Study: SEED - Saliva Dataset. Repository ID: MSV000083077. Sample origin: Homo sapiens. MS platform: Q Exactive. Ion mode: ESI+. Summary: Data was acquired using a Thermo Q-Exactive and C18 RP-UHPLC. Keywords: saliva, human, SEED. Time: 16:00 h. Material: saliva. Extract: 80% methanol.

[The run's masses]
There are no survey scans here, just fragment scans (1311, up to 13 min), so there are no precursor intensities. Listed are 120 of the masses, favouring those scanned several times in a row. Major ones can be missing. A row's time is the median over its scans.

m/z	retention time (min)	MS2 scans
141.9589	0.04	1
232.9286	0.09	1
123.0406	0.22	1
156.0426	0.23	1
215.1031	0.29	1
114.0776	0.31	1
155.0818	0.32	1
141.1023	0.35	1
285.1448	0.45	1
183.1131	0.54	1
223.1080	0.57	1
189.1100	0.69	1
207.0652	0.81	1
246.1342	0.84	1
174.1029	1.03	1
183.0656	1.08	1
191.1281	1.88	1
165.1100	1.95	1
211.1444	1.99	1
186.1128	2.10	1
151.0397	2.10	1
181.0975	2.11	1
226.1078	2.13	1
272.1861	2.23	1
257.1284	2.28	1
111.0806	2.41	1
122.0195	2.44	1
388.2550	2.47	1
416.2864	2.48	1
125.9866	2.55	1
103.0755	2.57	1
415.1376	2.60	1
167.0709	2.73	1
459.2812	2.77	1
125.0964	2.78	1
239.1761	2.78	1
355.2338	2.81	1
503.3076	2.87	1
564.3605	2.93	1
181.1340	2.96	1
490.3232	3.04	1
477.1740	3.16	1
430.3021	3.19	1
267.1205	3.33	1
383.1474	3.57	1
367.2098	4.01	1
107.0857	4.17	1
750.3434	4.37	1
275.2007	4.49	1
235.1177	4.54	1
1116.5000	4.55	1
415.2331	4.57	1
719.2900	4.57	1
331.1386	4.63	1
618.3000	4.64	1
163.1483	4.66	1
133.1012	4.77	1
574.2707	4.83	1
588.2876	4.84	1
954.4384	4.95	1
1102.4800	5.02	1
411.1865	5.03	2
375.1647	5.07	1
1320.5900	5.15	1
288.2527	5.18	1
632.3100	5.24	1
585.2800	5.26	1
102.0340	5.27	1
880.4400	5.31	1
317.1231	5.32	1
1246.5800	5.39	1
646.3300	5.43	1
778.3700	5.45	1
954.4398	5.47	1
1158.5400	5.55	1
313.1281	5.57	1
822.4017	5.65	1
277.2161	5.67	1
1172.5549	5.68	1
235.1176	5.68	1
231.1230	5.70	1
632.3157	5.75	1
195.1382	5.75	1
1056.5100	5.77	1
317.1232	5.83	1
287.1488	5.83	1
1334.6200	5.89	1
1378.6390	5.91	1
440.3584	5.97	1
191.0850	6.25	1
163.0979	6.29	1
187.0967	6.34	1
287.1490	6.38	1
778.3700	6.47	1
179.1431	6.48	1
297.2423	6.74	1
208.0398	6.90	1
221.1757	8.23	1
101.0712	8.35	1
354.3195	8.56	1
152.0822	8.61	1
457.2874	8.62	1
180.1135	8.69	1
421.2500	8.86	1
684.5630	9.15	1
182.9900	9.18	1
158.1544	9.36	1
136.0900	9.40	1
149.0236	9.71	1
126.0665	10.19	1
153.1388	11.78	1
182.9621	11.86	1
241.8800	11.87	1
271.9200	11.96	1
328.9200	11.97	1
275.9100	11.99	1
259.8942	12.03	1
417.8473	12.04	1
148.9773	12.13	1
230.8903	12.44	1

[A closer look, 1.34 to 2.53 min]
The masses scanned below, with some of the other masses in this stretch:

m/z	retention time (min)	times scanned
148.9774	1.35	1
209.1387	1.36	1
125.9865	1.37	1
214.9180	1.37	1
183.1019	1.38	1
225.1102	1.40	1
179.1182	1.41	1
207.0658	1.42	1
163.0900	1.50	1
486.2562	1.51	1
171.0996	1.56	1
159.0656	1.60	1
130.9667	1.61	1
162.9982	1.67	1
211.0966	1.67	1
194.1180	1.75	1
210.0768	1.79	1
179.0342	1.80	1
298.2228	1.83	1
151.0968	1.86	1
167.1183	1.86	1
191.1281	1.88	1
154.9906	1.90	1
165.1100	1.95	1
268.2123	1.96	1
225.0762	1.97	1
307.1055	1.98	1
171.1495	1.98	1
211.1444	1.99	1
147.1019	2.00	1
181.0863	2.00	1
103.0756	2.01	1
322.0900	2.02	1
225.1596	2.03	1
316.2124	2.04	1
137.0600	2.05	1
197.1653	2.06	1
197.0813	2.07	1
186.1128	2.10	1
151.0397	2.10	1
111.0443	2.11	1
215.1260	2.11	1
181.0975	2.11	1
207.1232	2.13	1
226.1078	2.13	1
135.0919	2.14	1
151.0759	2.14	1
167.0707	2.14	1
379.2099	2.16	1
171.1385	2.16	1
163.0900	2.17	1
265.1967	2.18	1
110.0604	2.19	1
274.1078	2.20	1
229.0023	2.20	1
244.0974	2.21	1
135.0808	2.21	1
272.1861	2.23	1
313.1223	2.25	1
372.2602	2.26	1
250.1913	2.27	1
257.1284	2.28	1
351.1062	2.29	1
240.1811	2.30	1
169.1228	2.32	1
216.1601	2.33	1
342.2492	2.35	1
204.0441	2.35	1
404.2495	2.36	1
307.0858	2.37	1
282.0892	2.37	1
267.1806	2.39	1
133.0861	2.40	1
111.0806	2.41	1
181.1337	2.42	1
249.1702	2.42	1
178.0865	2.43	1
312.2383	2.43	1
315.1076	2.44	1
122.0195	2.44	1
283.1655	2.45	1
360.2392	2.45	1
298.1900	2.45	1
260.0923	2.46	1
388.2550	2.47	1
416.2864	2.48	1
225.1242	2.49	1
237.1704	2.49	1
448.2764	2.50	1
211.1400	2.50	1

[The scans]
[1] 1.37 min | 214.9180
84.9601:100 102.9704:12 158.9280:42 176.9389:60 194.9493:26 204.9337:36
Likely inorganic or metal-containing ion. Confidence 0.80.

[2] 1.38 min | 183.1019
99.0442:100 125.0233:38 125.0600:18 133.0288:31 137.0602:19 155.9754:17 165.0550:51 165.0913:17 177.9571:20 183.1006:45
Likely formula C10H14O3 ([M+H]+, ion C10H15O3+). Confidence 0.83.
Fragment ions:
  183.1006 = C10H15O3+ precursor
  165.0913 = C10H13O2+ (loss of H2O)
  137.0602 = C8H9O2+ (loss of C2H6O)
  125.0600 = C7H9O2+ (loss of C3H6O)
  125.0233 = C6H5O3+ (loss of C4H10)
  99.0442 = C5H7O2+ (loss of C5H8O)

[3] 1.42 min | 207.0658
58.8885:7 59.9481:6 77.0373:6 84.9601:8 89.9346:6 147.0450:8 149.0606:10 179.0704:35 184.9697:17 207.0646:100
Ion formula C11H11O4+; adduct and structure open.

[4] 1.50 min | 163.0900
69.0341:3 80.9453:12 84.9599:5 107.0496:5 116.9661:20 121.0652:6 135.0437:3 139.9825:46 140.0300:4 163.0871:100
Not annotated.

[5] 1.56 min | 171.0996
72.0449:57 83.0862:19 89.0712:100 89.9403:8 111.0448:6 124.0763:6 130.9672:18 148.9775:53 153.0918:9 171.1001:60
Tentative composition C7H16NaO3+. This ion alone may not settle the call. Much of the strong signal is not assigned to this ion.

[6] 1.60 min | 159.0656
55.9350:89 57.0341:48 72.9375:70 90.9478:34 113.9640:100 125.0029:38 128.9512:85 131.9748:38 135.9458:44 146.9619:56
Tentative composition C7H11O4+. This scan alone may not settle the call. Much of the strong signal is not assigned to this ion.

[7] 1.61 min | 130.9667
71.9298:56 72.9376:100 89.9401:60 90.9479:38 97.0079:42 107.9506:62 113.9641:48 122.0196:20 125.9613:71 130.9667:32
Reads as iron adduct ion (FeC2H5NO2+). Confidence 0.97.

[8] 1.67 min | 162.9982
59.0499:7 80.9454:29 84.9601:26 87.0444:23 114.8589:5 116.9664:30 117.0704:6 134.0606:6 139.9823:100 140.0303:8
Likely inorganic or metal-containing ion. Confidence 0.80.

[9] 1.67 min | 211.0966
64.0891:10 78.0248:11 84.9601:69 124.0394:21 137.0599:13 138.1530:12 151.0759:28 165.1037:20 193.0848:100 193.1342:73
Ion formula C11H15O4+; adduct and structure open. This scan alone may not settle the call.

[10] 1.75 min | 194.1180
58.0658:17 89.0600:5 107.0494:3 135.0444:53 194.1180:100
[M]+ of C11H16NO2; best candidate, uncertain: (4-carboxyphenyl)methyl-trimethylazanium, C[N+](C)(C)Cc1ccc(C(=O)O)cc1. Confidence 0.57.
Fragment ions:
  194.1180 = C11H16NO2+ precursor
  135.0444 = C8H7O2+ (loss of C3H9N)
  107.0494 = C7H7O+ (loss of C4H9NO)
  58.0658 = C3H8N+
Chance of each structure for C11H16NO2 [M]+:
  57% (4-carboxyphenyl)methyl-trimethylazanium, C[N+](C)(C)Cc1ccc(C(=O)O)cc1
  6% (3-carboxyphenyl)methyl-trimethylazanium, C[N+](C)(C)Cc1cccc(C(=O)O)c1
  37% not listed

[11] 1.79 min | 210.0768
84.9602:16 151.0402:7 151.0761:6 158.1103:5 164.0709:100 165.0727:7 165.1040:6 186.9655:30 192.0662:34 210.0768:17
Likely formula C10H11NO4 ([M+H]+, ion C10H12NO4+). Confidence 0.89.
Fragment ions:
  210.0768 = C10H12NO4+ precursor
  192.0662 = C10H10NO3+ (loss of H2O)
  164.0709 = C9H10NO2+ (loss of CH2O2)
  151.0761 = C9H11O2+ (loss of CHNO2)
  151.0402 = C8H7O3+ (loss of C2H5NO)

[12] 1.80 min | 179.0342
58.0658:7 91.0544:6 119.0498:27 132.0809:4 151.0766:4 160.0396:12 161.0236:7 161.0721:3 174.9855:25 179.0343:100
Likely formula C9H6O4 ([M+H]+, ion C9H7O4+).

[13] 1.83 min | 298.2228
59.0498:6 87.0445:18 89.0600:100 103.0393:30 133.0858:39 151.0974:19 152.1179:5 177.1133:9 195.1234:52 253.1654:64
Tentative composition C13H32NO6+. Confidence 0.61.
Fragment ions:
  253.1654 = C11H25O6+ (loss of C2H7N)
  195.1234 = C8H19O5+
  151.0974 = C6H15O4+
  133.0858 = C6H13O3+
  103.0393 = C4H7O3+
  89.0600 = C4H9O2+
  87.0445 = C4H7O2+
  59.0498 = C3H7O+

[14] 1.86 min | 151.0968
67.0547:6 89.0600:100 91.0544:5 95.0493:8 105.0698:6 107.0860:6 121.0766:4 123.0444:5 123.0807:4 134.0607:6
Tentatively Triethylene glycol, OCCOCCOCCO or a related isomer (C6H14O4, [M+H]+). Confidence 0.52. Class: Organooxygen compounds.
Fragment ions:
  89.0600 = C4H9O2+ (loss of C2H6O2)
  67.0547 = C5H7+
Chance of each structure for C6H14O4 [M+H]+:
  48% Triethylene glycol, OCCOCCOCCO
  52% not listed

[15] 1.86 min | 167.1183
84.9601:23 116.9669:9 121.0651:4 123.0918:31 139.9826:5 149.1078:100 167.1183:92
Likely formula C9H14N2O ([M+H]+, ion C9H15N2O+). Confidence 0.84.
Fragment ions:
  167.1183 = C9H15N2O+ precursor
  149.1078 = C9H13N2+ (loss of H2O)
  123.0918 = C7H11N2+ (loss of C2H4O)
  121.0651 = C8H9O+ (loss of CH6N2)

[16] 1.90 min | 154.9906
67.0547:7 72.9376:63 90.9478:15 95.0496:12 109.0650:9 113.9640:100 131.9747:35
Likely inorganic or metal-containing ion. Confidence 0.80.

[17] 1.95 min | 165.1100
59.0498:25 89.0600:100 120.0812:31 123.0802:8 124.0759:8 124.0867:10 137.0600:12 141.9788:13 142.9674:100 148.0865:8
Small ions: 89.0600 C4H9O2+.

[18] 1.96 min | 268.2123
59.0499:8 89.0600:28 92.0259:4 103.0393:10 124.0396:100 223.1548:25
Mass differences fit C2H7N to 223.1548. Small ions: 59.0499 C3H7O+.

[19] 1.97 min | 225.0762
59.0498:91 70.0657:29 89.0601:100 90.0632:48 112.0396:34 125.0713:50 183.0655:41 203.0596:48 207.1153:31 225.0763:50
Mass differences fit C2H2O to 183.0655. Small ions: 89.0601 C4H9O2+, 70.0657 C4H8N+, 59.0498 C3H7O+.

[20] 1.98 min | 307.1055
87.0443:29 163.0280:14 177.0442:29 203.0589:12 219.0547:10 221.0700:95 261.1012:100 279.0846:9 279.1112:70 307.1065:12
Likely metal adduct ion. Confidence 0.57.

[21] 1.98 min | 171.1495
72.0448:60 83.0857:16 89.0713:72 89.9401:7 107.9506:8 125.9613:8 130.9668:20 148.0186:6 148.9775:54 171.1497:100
[M+H]+ of C9H18N2O; best candidate, uncertain: 3-Cyclohexyl-1,1-dimethylurea, CN(C)C(=O)NC1CCCCC1. Confidence 0.59.
Fragment ions:
  171.1497 = C9H19N2O+ precursor
  89.0713 = C3H9N2O+ (loss of C6H10)
  83.0857 = C6H11+ (loss of C3H8N2O)
  72.0448 = C3H6NO+ (loss of C6H13N)
Chance of each structure for C9H18N2O [M+H]+:
  59% 3-Cyclohexyl-1,1-dimethylurea, CN(C)C(=O)NC1CCCCC1
  41% not listed

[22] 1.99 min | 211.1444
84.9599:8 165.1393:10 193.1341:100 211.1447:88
[M+H]+ of C11H18N2O2; best candidate, uncertain: 8-(1H-imidazol-5-yl)octanoic acid, O=C(O)CCCCCCCc1cnc[nH]1. Confidence 0.54.
Fragment ions:
  211.1447 = C11H19N2O2+ precursor
  193.1341 = C11H17N2O+ (loss of H2O)
  165.1393 = C10H17N2+ (loss of CH2O2)
Chance of each structure for C11H18N2O2 [M+H]+:
  54% 8-(1H-imidazol-5-yl)octanoic acid, O=C(O)CCCCCCCc1cnc[nH]1
  46% not listed

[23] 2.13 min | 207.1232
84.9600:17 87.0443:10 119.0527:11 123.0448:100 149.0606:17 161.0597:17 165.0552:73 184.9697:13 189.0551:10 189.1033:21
Small ions: 87.0443 C4H7O2+.

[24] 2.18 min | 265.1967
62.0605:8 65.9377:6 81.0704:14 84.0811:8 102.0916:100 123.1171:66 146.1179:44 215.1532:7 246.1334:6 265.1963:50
Small ions: 123.1171 C9H15+, 81.0704 C6H9+, 62.0605 C2H8NO+.

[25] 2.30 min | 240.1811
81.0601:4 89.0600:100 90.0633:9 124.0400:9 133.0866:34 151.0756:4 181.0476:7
Tentative composition C10H26NO5+. Confidence 0.66.
Fragment ions:
  89.0600 = C4H9O2+
Chance of each structure for C10H22O5 [M+NH4]+:
  48% 3,6,9,12-Tetraoxatetradecan-1-ol, CCOCCOCCOCCOCCO
  52% not listed

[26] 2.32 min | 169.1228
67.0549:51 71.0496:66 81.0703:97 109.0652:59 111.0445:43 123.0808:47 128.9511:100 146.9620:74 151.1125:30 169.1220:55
Ion formula C10H17O2+; adduct and structure open. Confidence 1.00.
Fragment ions:
  169.1220 = C10H17O2+ precursor
  151.1125 = C10H15O+ (loss of H2O)
  123.0808 = C8H11O+ (loss of C2H6O)
  111.0445 = C6H7O2+ (loss of C4H10)
  109.0652 = C7H9O+ (loss of C3H8O)
  81.0703 = C6H9+ (loss of C4H8O2)
  71.0496 = C4H7O+ (loss of C6H10O)
  67.0549 = C5H7+

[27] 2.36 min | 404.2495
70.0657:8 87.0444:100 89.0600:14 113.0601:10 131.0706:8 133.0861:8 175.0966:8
Small ions: 113.0601 C6H9O2+, 89.0600 C4H9O2+, 87.0444 C4H7O2+, 70.0657 C4H8N+.

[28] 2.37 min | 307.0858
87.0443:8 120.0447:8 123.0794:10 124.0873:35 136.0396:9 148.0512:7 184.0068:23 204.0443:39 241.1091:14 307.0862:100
Likely Cc1cc(C)nc(NS(=O)(=O)c2ccc(NC=O)cc2)n1 (C13H14N4O3S, [M+H]+). Confidence 0.73.
Fragment ions:
  307.0862 = C13H15N4O3S+ precursor
  241.1091 = C13H13N4O+ (loss of H2O2S)
  204.0443 = C6H10N3O3S+
  184.0068 = C7H6NO3S+ (*S(=O)(=O)c1ccc(NC=O)cc1)
  148.0512 = C7H6N3O+
  136.0396 = C7H6NO2+
  124.0873 = C6H10N3+ (*Nc1nc(C)cc(C)n1)
  123.0794 = C6H9N3+•
  120.0447 = C7H6NO+ (*c1ccc(NC=O)cc1)
  87.0443 = C4H7O2+
Chance of each structure for C13H14N4O3S [M+H]+:
  73% Cc1cc(C)nc(NS(=O)(=O)c2ccc(NC=O)cc2)n1
  27% not listed

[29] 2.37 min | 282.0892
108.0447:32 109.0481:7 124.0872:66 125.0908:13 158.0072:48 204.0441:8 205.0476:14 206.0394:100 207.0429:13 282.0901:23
No confident match or formula.

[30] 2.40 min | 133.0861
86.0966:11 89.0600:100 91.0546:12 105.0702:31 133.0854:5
Small ions: 89.0600 C4H9O2+.

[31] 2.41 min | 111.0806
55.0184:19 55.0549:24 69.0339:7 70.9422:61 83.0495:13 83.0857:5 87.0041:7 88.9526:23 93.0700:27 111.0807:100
Tentative composition C7H11O+.

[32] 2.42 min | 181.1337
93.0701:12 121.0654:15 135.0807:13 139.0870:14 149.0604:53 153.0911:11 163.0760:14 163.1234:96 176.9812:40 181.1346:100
Likely formula C10H16N2O ([M+H]+, ion C10H17N2O+). Confidence 0.89.
Fragment ions:
  181.1346 = C10H17N2O+ precursor
  163.1234 = C10H15N2+ (loss of H2O)
  139.0870 = C7H11N2O+ (loss of C3H6)
  135.0807 = C9H11O+ (loss of CH6N2)
  121.0654 = C8H9O+ (loss of C2H8N2)
  93.0701 = C7H9+ (loss of C3H8N2O)

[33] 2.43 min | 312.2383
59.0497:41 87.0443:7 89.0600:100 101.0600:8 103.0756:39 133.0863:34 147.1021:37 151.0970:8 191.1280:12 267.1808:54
Likely formula C14H30O6 ([M+NH4]+, ion C14H34NO6+). This scan alone may not settle the call. Confidence 0.77.
Fragment ions:
  267.1808 = C12H27O6+ (loss of C2H7N)
  151.0970 = C6H15O4+
  147.1021 = C7H15O3+
  133.0863 = C6H13O3+
  103.0756 = C5H11O2+
  101.0600 = C5H9O2+
  89.0600 = C4H9O2+
  87.0443 = C4H7O2+
  59.0497 = C3H7O+

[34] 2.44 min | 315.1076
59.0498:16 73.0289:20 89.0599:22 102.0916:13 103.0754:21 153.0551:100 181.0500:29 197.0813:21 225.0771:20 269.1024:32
Tentative composition C14H19O8+. This scan alone may not settle the call. Confidence 0.69.
Fragment ions:
  269.1024 = C13H17O6+ (loss of CH2O2)
  225.0771 = C11H13O5+ (loss of C3H6O3)
  197.0813 = C10H13O4+
  181.0500 = C9H9O4+
  153.0551 = C8H9O3+
  103.0754 = C5H11O2+
  89.0599 = C4H9O2+
  73.0289 = C3H5O2+
  59.0498 = C3H7O+

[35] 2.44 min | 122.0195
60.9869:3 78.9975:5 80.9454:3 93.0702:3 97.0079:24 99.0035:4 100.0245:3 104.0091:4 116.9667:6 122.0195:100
Mass differences fit H2O to 104.0091.

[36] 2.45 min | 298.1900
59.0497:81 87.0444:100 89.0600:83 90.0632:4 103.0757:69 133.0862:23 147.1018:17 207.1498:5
Small ions: 103.0757 C5H11O2+, 89.0600 C4H9O2+, 87.0444 C4H7O2+, 59.0497 C3H7O+.

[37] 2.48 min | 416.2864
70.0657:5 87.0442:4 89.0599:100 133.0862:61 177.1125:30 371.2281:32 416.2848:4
Likely formula C18H38O9 ([M+NH4]+, ion C18H42NO9+). Confidence 0.83. Class: Organooxygen compounds.
Fragment ions:
  416.2848 = C18H42NO9+ precursor
  371.2281 = C16H35O9+ (loss of C2H7N)
  177.1125 = C8H17O4+
  133.0862 = C6H13O3+
  89.0599 = C4H9O2+
  87.0442 = C4H7O2+
Chance of each structure for C18H38O9 [M+NH4]+:
  41% 3,6,9,12,15,18,21,24-octaoxahexacosan-1-ol, CCOCCOCCOCCOCCOCCOCCOCCOCCO
  59% not listed

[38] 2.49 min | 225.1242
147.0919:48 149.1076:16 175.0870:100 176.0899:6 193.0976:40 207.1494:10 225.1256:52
Ranked ion formulas (unconfirmed): C11H17N2O3+, score 0.89. Top candidate: [M+H]+ of C11H16N2O3. Under C11H17N2O3+: assigned product ions: 193.0976 C10H13N2O2+, 175.0870 C10H11N2O+, 149.1076 C9H13N2+, 147.0919 C9H11N2+. Mass differences fit CH4O to 193.0976.

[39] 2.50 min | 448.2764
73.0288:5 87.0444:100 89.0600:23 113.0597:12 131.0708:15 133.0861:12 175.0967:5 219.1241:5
Tentative composition C18H42NO11+. Confidence 0.66.
Fragment ions:
  219.1241 = C10H19O5+
  175.0967 = C8H15O4+
  133.0861 = C6H13O3+
  131.0708 = C6H11O3+
  113.0597 = C6H9O2+
  89.0600 = C4H9O2+
  87.0444 = C4H7O2+
  73.0288 = C3H5O2+

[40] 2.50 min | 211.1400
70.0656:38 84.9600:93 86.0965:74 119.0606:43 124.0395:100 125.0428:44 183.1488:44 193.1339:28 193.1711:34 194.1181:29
Small ions: 86.0965 C5H12N+.

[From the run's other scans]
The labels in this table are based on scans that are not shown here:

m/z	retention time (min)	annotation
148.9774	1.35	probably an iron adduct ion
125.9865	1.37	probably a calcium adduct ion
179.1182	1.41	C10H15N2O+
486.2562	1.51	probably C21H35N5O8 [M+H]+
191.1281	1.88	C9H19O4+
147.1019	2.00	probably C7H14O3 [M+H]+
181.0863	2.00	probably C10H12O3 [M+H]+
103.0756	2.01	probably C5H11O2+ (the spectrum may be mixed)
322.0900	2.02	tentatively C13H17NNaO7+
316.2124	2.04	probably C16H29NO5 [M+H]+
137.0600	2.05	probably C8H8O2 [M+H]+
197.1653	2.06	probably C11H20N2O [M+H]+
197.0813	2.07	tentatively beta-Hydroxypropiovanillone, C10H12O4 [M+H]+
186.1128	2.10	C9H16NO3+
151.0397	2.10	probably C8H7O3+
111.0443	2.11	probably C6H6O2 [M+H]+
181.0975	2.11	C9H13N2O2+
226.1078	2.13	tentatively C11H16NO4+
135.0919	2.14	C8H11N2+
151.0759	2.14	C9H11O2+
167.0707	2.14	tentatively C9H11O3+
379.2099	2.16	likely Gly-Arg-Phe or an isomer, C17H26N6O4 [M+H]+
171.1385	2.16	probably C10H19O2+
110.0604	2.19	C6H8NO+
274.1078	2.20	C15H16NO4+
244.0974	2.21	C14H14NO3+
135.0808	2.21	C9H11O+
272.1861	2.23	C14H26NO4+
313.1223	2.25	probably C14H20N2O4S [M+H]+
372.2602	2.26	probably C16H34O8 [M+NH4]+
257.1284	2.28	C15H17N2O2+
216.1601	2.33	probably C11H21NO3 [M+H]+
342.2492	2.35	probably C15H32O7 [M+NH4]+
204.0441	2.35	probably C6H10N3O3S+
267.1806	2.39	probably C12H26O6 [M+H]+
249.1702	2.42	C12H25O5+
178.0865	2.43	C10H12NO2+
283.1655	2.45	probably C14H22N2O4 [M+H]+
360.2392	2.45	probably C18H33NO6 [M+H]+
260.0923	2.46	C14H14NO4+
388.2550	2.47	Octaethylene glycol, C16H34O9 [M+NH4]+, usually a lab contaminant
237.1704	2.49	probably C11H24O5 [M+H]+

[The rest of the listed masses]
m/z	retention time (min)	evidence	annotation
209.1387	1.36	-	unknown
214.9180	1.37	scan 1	probably an inorganic or metal-containing ion
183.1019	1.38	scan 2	probably C10H14O3 [M+H]+
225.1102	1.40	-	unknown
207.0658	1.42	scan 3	probably C11H11O4+
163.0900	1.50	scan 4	unknown
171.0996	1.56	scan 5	tentatively C7H16NaO3+ (the spectrum may be mixed)
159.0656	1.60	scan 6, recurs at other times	tentatively C7H11O4+ (the spectrum may be mixed) (perhaps background, or a peak's tail)
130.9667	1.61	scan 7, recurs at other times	probably an iron adduct ion (perhaps background, or a peak's tail)
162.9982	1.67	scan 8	probably an inorganic or metal-containing ion
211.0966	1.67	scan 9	probably C11H15O4+
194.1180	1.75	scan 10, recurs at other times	tentatively (4-carboxyphenyl)methyl-trimethylazanium, C11H16NO2 [M]+, usually a lab contaminant (perhaps background, or a peak's tail)
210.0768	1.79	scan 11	probably C10H11NO4 [M+H]+
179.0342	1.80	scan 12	probably C9H6O4 [M+H]+
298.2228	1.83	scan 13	tentatively C13H32NO6+
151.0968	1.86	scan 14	tentatively Triethylene glycol or an isomer, C6H14O4 [M+H]+, usually a lab contaminant
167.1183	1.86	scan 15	probably C9H14N2O [M+H]+
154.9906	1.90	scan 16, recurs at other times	probably an inorganic or metal-containing ion (perhaps background, or a peak's tail)
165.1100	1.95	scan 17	unknown
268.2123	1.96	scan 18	unknown
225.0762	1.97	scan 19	unknown
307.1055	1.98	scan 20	probably a metal adduct ion
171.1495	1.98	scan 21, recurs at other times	tentatively 3-Cyclohexyl-1,1-dimethylurea, C9H18N2O [M+H]+ (perhaps background, or a peak's tail)
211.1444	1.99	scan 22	tentatively 8-(1H-imidazol-5-yl)octanoic acid, C11H18N2O2 [M+H]+
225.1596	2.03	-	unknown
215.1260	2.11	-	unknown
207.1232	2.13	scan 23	unknown
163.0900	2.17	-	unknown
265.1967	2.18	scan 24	unknown
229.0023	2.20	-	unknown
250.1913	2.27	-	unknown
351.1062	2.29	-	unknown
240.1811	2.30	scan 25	tentatively C10H26NO5+
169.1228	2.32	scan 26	C10H17O2+
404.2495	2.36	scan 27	unknown
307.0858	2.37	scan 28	likely Cc1cc(C)nc(NS(=O)(=O)c2ccc(NC=O)cc2)n1, C13H14N4O3S [M+H]+
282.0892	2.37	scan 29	unknown
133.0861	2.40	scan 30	unknown
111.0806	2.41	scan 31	tentatively C7H11O+
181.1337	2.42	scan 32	probably C10H16N2O [M+H]+
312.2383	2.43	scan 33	probably C14H30O6 [M+NH4]+
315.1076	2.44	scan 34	tentatively C14H19O8+
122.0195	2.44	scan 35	unknown
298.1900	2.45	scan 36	unknown
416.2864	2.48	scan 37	probably C18H38O9 [M+NH4]+
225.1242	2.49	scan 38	unknown
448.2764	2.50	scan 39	tentatively C18H42NO11+
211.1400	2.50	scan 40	unknown